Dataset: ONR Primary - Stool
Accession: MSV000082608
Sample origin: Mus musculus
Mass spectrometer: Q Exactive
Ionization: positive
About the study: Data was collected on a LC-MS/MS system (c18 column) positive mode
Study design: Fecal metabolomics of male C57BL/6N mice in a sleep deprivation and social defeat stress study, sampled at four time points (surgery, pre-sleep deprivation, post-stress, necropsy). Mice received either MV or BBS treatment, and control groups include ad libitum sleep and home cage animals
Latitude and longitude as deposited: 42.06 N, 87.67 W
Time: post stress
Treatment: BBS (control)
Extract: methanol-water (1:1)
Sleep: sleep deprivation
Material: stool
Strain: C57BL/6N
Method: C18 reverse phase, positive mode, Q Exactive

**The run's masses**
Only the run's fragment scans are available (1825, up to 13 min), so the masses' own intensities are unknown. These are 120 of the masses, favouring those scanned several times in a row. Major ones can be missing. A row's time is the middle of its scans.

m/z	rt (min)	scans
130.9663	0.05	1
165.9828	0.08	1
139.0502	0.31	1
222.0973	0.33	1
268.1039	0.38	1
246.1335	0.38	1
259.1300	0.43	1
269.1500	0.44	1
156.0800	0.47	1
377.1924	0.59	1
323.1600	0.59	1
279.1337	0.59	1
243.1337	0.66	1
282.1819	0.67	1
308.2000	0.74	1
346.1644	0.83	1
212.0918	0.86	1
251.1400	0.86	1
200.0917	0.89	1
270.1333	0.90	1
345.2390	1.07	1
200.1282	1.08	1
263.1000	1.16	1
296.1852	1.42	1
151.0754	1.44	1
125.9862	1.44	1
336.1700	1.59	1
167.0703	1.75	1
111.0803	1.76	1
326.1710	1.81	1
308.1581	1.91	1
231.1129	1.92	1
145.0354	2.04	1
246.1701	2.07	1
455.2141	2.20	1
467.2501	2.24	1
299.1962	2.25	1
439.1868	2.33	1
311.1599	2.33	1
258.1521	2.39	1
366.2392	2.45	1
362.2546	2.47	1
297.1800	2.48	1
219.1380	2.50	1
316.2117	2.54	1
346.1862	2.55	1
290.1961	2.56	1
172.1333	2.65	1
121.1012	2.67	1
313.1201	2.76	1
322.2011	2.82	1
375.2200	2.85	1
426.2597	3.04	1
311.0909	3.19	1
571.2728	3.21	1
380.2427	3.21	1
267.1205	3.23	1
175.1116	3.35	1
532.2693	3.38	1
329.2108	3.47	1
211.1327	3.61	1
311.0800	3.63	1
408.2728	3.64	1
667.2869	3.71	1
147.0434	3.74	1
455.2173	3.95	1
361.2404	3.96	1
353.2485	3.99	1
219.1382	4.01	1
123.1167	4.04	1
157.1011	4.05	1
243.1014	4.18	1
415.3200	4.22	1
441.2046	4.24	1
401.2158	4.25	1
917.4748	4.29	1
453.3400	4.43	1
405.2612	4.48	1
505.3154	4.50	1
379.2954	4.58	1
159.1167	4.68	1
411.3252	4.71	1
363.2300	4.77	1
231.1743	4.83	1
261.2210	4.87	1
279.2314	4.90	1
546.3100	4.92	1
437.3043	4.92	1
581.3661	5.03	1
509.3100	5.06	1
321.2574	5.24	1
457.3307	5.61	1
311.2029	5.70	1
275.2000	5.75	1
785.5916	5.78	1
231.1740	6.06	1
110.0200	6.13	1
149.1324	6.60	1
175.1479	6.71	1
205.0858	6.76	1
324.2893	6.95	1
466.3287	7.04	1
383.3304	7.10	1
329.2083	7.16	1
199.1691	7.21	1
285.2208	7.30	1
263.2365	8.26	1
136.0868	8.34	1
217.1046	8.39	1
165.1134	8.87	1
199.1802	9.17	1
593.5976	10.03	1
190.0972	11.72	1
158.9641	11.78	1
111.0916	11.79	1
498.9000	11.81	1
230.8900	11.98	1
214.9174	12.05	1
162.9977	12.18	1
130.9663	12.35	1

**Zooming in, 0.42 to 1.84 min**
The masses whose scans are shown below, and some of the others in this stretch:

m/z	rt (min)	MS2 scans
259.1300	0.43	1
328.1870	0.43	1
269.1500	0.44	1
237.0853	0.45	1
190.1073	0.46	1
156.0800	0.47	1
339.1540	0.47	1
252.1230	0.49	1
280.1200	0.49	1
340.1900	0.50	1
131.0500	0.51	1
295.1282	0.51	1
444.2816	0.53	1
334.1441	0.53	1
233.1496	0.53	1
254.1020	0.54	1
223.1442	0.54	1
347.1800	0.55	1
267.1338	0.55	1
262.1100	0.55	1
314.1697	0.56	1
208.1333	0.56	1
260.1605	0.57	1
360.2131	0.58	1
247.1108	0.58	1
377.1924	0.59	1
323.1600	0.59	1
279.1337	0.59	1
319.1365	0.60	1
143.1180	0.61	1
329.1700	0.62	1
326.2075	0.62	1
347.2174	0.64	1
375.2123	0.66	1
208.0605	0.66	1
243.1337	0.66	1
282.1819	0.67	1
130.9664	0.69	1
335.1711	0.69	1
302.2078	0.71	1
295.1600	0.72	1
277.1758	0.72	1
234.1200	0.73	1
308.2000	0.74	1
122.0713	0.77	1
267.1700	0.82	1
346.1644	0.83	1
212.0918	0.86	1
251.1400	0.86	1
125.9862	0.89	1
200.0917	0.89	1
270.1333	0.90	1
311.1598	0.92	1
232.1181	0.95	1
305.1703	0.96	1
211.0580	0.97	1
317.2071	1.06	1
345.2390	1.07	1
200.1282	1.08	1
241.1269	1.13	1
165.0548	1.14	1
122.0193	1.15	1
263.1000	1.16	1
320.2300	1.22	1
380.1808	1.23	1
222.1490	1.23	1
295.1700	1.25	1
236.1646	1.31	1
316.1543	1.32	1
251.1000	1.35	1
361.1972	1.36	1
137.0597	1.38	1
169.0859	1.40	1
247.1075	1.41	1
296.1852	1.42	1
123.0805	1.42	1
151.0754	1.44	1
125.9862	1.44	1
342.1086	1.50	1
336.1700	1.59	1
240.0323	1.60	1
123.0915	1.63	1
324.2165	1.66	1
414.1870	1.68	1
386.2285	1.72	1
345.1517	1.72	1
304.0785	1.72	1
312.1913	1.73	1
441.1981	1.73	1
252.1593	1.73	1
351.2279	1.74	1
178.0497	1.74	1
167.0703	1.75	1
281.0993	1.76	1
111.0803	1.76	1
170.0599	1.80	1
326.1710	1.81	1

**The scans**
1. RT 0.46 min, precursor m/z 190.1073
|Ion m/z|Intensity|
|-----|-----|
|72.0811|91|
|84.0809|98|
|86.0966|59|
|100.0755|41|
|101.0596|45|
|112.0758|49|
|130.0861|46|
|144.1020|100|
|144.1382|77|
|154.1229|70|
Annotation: Composition C8H16NO4+; not identified further. Likely class: Carboxylic acids and derivatives.

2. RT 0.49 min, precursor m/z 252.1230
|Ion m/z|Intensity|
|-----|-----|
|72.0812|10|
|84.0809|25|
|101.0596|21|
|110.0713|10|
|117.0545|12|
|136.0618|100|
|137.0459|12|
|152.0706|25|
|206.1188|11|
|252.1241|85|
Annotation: Mass differences fit CH2O2 to 206.1188. Fragment formulas: 152.0706 C8H10NO2+, 117.0545 C5H9O3+, 101.0596 C5H9O2+, 84.0809 C5H10N+, 72.0812 C4H10N+. Likely formula C13H17NO4 ([M+H]+, ion C13H18NO4+).

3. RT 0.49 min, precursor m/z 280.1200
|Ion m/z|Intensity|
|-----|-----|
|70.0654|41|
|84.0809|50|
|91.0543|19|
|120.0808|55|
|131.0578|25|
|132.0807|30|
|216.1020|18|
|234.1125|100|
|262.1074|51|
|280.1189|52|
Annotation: Likely metal adduct ion.

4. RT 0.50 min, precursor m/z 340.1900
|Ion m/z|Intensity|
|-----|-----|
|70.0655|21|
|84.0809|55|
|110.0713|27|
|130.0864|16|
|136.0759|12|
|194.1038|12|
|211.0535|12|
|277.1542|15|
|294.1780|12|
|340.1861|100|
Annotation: Low-mass fragments fit 136.0759 C8H10NO+, 130.0864 C6H12NO2+, 110.0713 C5H8N3+, 84.0809 C5H10N+, 70.0655 C4H8N+. Tentative formulas, best first: C13H30N3O5S+ 0.09.

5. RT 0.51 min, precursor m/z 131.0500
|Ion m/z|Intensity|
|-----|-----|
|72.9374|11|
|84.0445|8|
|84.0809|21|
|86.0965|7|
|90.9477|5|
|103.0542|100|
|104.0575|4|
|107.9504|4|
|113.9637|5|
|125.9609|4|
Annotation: Mass differences fit CO to 103.0542. Low-mass fragments fit 103.0542 C8H7+, 84.0809 C5H10N+.

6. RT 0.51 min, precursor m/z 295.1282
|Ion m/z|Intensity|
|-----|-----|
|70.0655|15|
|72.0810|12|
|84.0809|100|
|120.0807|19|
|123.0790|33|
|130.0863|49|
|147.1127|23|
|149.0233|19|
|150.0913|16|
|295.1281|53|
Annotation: Peaks explained: 150.0913 C9H12NO+, 149.0233 C8H5O3+, 147.1127 C6H15N2O2+, 130.0863 C6H12NO2+, 120.0807 C8H10N+, 84.0809 C5H10N+. Likely formula C14H18N2O5 ([M+H]+, ion C14H19N2O5+).

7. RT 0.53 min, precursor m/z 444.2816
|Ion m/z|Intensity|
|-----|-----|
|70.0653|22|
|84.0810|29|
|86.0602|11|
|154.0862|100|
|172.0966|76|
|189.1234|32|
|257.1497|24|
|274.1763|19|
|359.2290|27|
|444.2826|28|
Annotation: Low-mass fragments fit 154.0862 C8H12NO2+, 86.0602 C4H8NO+, 84.0810 C5H10N+, 70.0653 C4H8N+.

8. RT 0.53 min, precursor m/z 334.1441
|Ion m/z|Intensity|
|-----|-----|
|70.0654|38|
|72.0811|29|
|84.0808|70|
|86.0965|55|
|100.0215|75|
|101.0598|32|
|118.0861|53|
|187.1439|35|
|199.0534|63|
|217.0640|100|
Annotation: Low-mass fragments fit 118.0861 C5H12NO2+, 101.0598 C5H9O2+, 86.0965 C5H12N+, 84.0808 C5H10N+, 70.0654 C4H8N+.

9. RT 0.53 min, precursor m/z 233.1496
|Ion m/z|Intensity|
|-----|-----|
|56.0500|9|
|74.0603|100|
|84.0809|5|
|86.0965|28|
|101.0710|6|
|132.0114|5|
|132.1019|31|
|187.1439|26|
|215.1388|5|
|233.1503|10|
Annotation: Mass differences fit CH2O2 to 187.1439. Fragments: 187.1439 C9H19N2O2+, 132.1019 C6H14NO2+, 86.0965 C5H12N+, 74.0603 C3H8NO+. Likely formula C10H20N2O4 ([M+H]+, ion C10H21N2O4+). Likely class: Carboxylic acids and derivatives.

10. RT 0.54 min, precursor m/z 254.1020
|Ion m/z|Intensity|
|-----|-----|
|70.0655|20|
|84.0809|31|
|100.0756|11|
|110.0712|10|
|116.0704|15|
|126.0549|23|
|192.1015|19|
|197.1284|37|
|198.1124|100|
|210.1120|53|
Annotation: Mass differences fit CO2 to 210.1120. Best ion formula, uncertain: C12H16NO5+.

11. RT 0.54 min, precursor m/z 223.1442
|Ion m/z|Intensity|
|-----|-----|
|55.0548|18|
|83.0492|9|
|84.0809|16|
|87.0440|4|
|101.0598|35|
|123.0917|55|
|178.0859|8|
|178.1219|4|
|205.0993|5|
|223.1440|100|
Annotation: Mass differences fit C2H7N to 178.0859. Assigned ions: 178.0859 C10H12NO2+, 123.0917 C7H11N2+, 101.0598 C5H9O2+, 84.0809 C5H10N+, 83.0492 C5H7O+, 55.0548 C4H7+. Best ion formula, uncertain: C12H19N2O2+.

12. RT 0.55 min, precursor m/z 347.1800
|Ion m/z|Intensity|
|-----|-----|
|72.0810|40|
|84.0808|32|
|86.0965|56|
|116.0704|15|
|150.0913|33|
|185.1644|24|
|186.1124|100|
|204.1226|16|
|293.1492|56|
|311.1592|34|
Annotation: Mass differences fit 2 H2O to 311.1592, 3 H2O to 293.1492. Fragments: 293.1492 C15H21N2O4+, 186.1124 C9H16NO3+, 86.0965 C5H12N+. Likely formula C15H26N2O7 ([M+H]+, ion C15H27N2O7+). Likely class: Carboxylic acids and derivatives.

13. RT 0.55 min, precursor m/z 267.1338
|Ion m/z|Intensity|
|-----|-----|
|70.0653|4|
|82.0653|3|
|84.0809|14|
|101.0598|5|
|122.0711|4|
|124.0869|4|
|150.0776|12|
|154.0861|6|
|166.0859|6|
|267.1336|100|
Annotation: Assigned ions: 166.0859 C9H12NO2+, 154.0861 C8H12NO2+, 101.0598 C5H9O2+, 84.0809 C5H10N+. Best ion formula, uncertain: C13H19N2O4+.

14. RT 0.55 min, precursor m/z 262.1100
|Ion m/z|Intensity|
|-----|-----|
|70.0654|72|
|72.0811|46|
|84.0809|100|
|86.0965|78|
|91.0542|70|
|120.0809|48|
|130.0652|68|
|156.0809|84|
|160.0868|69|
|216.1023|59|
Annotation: Tentative formulas, best first: C14H17ClN3+ 0.51; C11H20NO4S+ 0.49. Top candidate: [M+H]+ of C14H16ClN3. If C14H17ClN3+: fragments: 160.0868 C9H10N3+, 156.0809 C11H10N+, 91.0542 C7H7+, 86.0965 C5H12N+, 84.0809 C5H10N+, 70.0654 C4H8N+.

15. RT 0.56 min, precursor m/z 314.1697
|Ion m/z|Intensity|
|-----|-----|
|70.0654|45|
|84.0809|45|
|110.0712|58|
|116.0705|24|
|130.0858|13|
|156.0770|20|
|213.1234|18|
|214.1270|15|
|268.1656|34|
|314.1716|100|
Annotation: Mass differences fit CH2O2 to 268.1656. Low-mass fragments fit 116.0705 C5H10NO2+, 110.0712 C5H8N3+, 84.0809 C5H10N+, 70.0654 C4H8N+. Tentative formulas, best first: C14H24N3O5+ 0.31.

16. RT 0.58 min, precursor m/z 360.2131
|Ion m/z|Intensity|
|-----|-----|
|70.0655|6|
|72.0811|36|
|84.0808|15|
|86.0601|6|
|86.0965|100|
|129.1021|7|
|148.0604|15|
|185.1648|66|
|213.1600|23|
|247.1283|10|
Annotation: Peaks explained: 185.1648 C10H21N2O+, 86.0965 C5H12N+, 72.0811 C4H10N+. Likely formula C16H29N3O6 ([M+H]+, ion C16H30N3O6+). Likely class: Polypeptides.
Structure candidates for C16H29N3O6 [M+H]+, most likely first: Leu-Val-Glu, CC(C)CC(N)C(=O)NC(C(=O)NC(CCC(=O)O)C(=O)O)C(C)C: 0.18; Ile-Val-Glu, CCC(C)C(N)C(=O)NC(C(=O)NC(CCC(=O)O)C(=O)O)C(C)C: 0.09; Val-Leu-Glu, CC(C)CC(NC(=O)C(N)C(C)C)C(=O)NC(CCC(=O)O)C(=O)O: 0.04; none of these: 0.69

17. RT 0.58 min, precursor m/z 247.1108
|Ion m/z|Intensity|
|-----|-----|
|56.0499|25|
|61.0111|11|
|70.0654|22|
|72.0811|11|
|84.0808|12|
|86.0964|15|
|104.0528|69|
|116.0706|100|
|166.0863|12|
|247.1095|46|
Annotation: [M+H]+ of C10H18N2O3S; a weak lead is Methionylproline, CSCCC(N)C(=O)N1CCCC1C(=O)O or something close to it. Likely class: Carboxylic acids and derivatives.

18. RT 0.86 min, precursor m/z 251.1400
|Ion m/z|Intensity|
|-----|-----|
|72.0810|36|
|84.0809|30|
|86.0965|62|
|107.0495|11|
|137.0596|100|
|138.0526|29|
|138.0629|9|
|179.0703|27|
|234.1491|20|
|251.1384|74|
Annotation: Best ion formula, uncertain: C13H19N2O3+. This scan alone may not settle the call.

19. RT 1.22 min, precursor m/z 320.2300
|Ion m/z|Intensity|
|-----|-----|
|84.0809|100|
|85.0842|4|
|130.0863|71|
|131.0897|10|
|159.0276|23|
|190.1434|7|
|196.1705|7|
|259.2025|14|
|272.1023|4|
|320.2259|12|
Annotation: Low-mass fragments fit 130.0863 C6H12NO2+, 84.0809 C5H10N+.

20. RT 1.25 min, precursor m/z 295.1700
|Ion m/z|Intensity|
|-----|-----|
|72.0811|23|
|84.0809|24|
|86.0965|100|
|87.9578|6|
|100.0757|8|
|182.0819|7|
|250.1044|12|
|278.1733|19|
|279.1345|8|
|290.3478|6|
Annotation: Low-mass fragments fit 100.0757 C5H10NO+, 86.0965 C5H12N+, 84.0809 C5H10N+, 72.0811 C4H10N+.

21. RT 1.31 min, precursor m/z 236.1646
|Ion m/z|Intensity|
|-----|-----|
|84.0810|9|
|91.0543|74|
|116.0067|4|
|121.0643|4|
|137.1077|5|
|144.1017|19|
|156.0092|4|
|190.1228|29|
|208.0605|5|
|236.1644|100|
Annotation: Fragment formulas: 190.1228 C12H16NO+, 144.1017 C7H14NO2+, 91.0543 C7H7+. Likely formula C14H21NO2 ([M+H]+, ion C14H22NO2+).

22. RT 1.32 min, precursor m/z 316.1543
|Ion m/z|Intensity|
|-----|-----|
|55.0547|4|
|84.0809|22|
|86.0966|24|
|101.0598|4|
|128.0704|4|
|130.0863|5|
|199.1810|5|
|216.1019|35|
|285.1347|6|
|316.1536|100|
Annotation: Fragments: 216.1019 C13H14NO2+, 130.0863 C6H12NO2+, 101.0598 C5H9O2+, 86.0966 C5H12N+, 84.0809 C5H10N+, 55.0547 C4H7+. Composition C18H22NO4+; not identified further.

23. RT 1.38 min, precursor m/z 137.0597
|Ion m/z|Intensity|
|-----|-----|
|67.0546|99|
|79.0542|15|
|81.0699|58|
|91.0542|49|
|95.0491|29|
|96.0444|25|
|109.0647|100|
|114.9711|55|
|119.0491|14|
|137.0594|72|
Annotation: Peaks explained: 109.0647 C7H9O+, 91.0542 C7H7+, 81.0699 C6H9+, 67.0546 C5H7+. Composition C8H9O2+; not identified further.

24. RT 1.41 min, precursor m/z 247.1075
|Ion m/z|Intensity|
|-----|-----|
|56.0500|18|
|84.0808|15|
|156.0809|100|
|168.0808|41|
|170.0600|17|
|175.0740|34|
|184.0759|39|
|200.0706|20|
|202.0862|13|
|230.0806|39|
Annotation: Assigned ions: 230.0806 C13H12NO3+, 200.0706 C12H10NO2+, 184.0759 C12H10NO+, 168.0808 C12H10N+, 156.0809 C11H10N+, 56.0500 C3H6N+. Formula C13H14N2O3 ([M+H]+), rings plus double bonds: 8. No structure assigned.

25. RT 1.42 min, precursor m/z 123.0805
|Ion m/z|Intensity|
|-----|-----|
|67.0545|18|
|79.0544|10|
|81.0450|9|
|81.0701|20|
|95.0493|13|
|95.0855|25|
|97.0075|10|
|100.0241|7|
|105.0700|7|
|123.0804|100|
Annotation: Composition C8H11O+; not identified further.

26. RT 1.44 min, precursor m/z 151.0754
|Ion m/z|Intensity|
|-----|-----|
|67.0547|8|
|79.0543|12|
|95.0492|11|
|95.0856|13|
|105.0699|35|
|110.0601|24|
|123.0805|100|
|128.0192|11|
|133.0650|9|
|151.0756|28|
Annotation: Assigned product ions: 123.0805 C8H11O+, 105.0699 C8H9+, 95.0856 C7H11+. Composition C9H11O2+; not identified further.

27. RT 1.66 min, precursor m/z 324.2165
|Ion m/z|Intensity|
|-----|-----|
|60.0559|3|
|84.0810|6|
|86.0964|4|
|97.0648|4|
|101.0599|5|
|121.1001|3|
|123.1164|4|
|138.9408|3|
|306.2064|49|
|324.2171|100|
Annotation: Composition C18H30NO4+; not identified further.

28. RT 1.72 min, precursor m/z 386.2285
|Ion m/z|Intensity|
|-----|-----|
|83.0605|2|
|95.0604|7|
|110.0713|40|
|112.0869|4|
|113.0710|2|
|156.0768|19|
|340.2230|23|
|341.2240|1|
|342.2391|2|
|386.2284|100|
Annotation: Assigned product ions: 342.2391 C17H32N3O4+, 340.2230 C17H30N3O4+, 156.0768 C6H10N3O2+, 112.0869 C5H10N3+, 110.0713 C5H8N3+, 95.0604 C5H7N2+. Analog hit: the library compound | CCCCCC(C)NC(Cc1cnc[nH]1)C(=O)O | [M+H]+ | delta +132.0423 | +C5H8O4. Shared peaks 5, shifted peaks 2. Likely C18H31N3O6, observed as [M+H]+.

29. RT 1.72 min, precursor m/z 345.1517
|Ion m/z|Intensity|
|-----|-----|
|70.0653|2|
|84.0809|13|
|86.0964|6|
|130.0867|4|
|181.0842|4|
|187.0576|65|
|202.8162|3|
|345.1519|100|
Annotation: Low-mass fragments fit 130.0867 C6H12NO2+, 86.0964 C5H12N+, 84.0809 C5H10N+.

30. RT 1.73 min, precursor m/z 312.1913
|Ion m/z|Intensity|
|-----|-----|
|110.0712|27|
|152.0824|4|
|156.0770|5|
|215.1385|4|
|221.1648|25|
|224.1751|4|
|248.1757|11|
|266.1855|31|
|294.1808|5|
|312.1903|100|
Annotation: Assigned ions: 266.1855 C14H24N3O2+, 221.1648 C13H21N2O+, 110.0712 C5H8N3+. Likely formula C15H25N3O4 ([M+H]+, ion C15H26N3O4+). Likely class: Carboxylic acids and derivatives.
Structure candidates for C15H25N3O4 [M+H]+, most likely first: CCCCCC1OC(O)CC1n1cnc(CC(N)C(=O)O)c1: 0.21; 3-hydroxynonanoyl histidine, CCCCCCC(O)CC(=O)NC(Cc1cnc[nH]1)C(=O)O (in silico): 0.04; none of these: 0.75

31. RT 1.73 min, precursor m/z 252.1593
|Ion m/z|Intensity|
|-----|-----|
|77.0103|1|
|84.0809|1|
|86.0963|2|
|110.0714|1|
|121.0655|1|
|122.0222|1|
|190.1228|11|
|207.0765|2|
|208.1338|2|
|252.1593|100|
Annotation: Assigned ions: 190.1228 C12H16NO+, 86.0963 C5H12N+. Composition C14H22NO3+; not identified further.

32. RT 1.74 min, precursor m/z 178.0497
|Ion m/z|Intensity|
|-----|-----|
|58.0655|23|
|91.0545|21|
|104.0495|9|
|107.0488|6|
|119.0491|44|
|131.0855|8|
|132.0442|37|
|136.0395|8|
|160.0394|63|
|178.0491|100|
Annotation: Assigned ions: 160.0394 C9H6NO2+, 132.0442 C8H6NO+, 119.0491 C8H7O+. Composition C9H8NO3+; not identified further.

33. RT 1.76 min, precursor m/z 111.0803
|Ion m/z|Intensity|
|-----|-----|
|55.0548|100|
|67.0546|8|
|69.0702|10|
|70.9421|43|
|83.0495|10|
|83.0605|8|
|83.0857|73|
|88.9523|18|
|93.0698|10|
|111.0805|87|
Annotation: Assigned product ions: 83.0857 C6H11+, 55.0548 C4H7+. Composition C7H11O+; not identified further.

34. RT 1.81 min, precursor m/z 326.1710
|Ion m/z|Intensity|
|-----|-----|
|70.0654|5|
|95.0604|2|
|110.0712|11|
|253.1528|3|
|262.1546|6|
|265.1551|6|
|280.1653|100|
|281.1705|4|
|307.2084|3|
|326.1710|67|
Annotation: Assigned product ions: 280.1653 C14H22N3O3+, 110.0712 C5H8N3+. Likely formula C15H23N3O5 ([M+H]+, ion C15H24N3O5+). Likely class: Carboxylic acids and derivatives.
Structure candidates for C15H23N3O5 [M+H]+, most likely first: O=C(O)CCCCCCCC(=O)NC(Cc1cnc[nH]1)C(=O)O (in silico): 0.20; none of these: 0.80

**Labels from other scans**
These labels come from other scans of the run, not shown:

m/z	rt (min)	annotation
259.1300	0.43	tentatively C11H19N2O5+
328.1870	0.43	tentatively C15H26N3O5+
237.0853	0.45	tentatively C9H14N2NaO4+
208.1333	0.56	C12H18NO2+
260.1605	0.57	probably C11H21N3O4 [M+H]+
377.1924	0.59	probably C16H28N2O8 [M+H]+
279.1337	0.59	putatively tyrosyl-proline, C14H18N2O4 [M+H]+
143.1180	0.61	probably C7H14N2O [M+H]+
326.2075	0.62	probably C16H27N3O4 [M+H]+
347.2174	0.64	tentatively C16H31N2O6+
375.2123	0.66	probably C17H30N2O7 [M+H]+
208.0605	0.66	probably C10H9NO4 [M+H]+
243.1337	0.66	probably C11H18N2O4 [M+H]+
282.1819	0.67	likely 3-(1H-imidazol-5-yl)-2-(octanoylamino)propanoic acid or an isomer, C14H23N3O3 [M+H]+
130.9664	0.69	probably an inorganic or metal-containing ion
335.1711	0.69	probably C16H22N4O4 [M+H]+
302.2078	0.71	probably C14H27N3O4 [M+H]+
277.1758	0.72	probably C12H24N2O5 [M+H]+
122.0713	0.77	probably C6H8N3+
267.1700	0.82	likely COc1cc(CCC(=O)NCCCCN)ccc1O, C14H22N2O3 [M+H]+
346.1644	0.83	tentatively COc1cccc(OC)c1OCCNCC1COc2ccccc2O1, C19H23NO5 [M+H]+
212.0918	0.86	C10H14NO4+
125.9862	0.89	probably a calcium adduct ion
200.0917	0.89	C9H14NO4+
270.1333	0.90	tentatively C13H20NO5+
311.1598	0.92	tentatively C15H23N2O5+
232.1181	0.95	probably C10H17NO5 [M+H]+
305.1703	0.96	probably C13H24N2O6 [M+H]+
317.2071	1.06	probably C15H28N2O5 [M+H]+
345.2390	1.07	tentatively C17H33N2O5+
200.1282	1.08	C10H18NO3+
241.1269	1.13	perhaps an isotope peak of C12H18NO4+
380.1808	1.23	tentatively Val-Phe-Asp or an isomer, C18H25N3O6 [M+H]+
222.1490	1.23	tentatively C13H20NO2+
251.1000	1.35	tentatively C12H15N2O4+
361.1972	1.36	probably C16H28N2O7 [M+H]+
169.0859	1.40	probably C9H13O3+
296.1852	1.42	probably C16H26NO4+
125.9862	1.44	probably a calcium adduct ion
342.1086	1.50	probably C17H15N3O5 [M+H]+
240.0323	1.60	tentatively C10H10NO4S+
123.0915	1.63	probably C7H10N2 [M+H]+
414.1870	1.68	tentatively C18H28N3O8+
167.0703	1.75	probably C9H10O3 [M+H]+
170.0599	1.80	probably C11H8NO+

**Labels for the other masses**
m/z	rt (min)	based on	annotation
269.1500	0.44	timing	probably [M+NH4]+ of the molecule that gives 252.1230 (C13H17NO4)
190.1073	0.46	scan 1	C8H16NO4+
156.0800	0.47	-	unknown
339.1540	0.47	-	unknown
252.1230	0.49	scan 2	probably C13H17NO4 [M+H]+
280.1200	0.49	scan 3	probably a metal adduct ion
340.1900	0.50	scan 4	unknown
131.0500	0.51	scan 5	unknown
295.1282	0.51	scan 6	probably C14H18N2O5 [M+H]+
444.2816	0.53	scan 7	unknown
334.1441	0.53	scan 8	unknown
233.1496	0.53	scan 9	probably C10H20N2O4 [M+H]+
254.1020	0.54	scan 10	tentatively C12H16NO5+
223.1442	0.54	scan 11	tentatively C12H19N2O2+
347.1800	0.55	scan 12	probably C15H26N2O7 [M+H]+
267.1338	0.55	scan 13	tentatively C13H19N2O4+
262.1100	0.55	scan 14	unknown
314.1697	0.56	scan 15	unknown
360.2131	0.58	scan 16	probably C16H29N3O6 [M+H]+
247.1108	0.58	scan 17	tentatively Methionylproline or an isomer, C10H18N2O3S [M+H]+
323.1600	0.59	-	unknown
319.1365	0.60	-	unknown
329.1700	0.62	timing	probably [M+H-H2O]+ of the molecule that gives 347.1800 (C15H26N2O7)
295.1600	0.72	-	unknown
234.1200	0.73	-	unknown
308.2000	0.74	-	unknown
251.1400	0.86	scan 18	tentatively C13H19N2O3+
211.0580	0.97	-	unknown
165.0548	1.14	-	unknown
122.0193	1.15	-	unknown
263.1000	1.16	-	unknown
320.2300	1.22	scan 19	unknown
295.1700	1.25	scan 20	unknown
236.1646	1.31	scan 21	probably C14H21NO2 [M+H]+
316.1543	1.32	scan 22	C18H22NO4+
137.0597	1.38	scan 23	C8H9O2+
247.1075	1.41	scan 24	probably C13H14N2O3 [M+H]+
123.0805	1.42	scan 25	C8H11O+
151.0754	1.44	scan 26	C9H11O2+
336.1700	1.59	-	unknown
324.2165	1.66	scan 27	C18H30NO4+
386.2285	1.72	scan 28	probably C18H31N3O6 [M+H]+
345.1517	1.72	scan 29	unknown
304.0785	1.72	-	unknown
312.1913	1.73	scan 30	probably C15H25N3O4 [M+H]+
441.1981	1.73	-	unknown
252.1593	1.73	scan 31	C14H22NO3+
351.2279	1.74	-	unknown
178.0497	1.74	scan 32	C9H8NO3+
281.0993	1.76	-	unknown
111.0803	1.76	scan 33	C7H11O+
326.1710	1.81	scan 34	probably C15H23N3O5 [M+H]+

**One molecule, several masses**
- At 0.49 min, 2 masses probably come from one molecule, C13H17NO4: 252.1230 [M+H]+ and 269.1500 [M+NH4]+.
- At 0.55 min, 2 masses probably come from one molecule, C15H26N2O7: 347.1800 [M+H]+ and 329.1700 [M+H-H2O]+.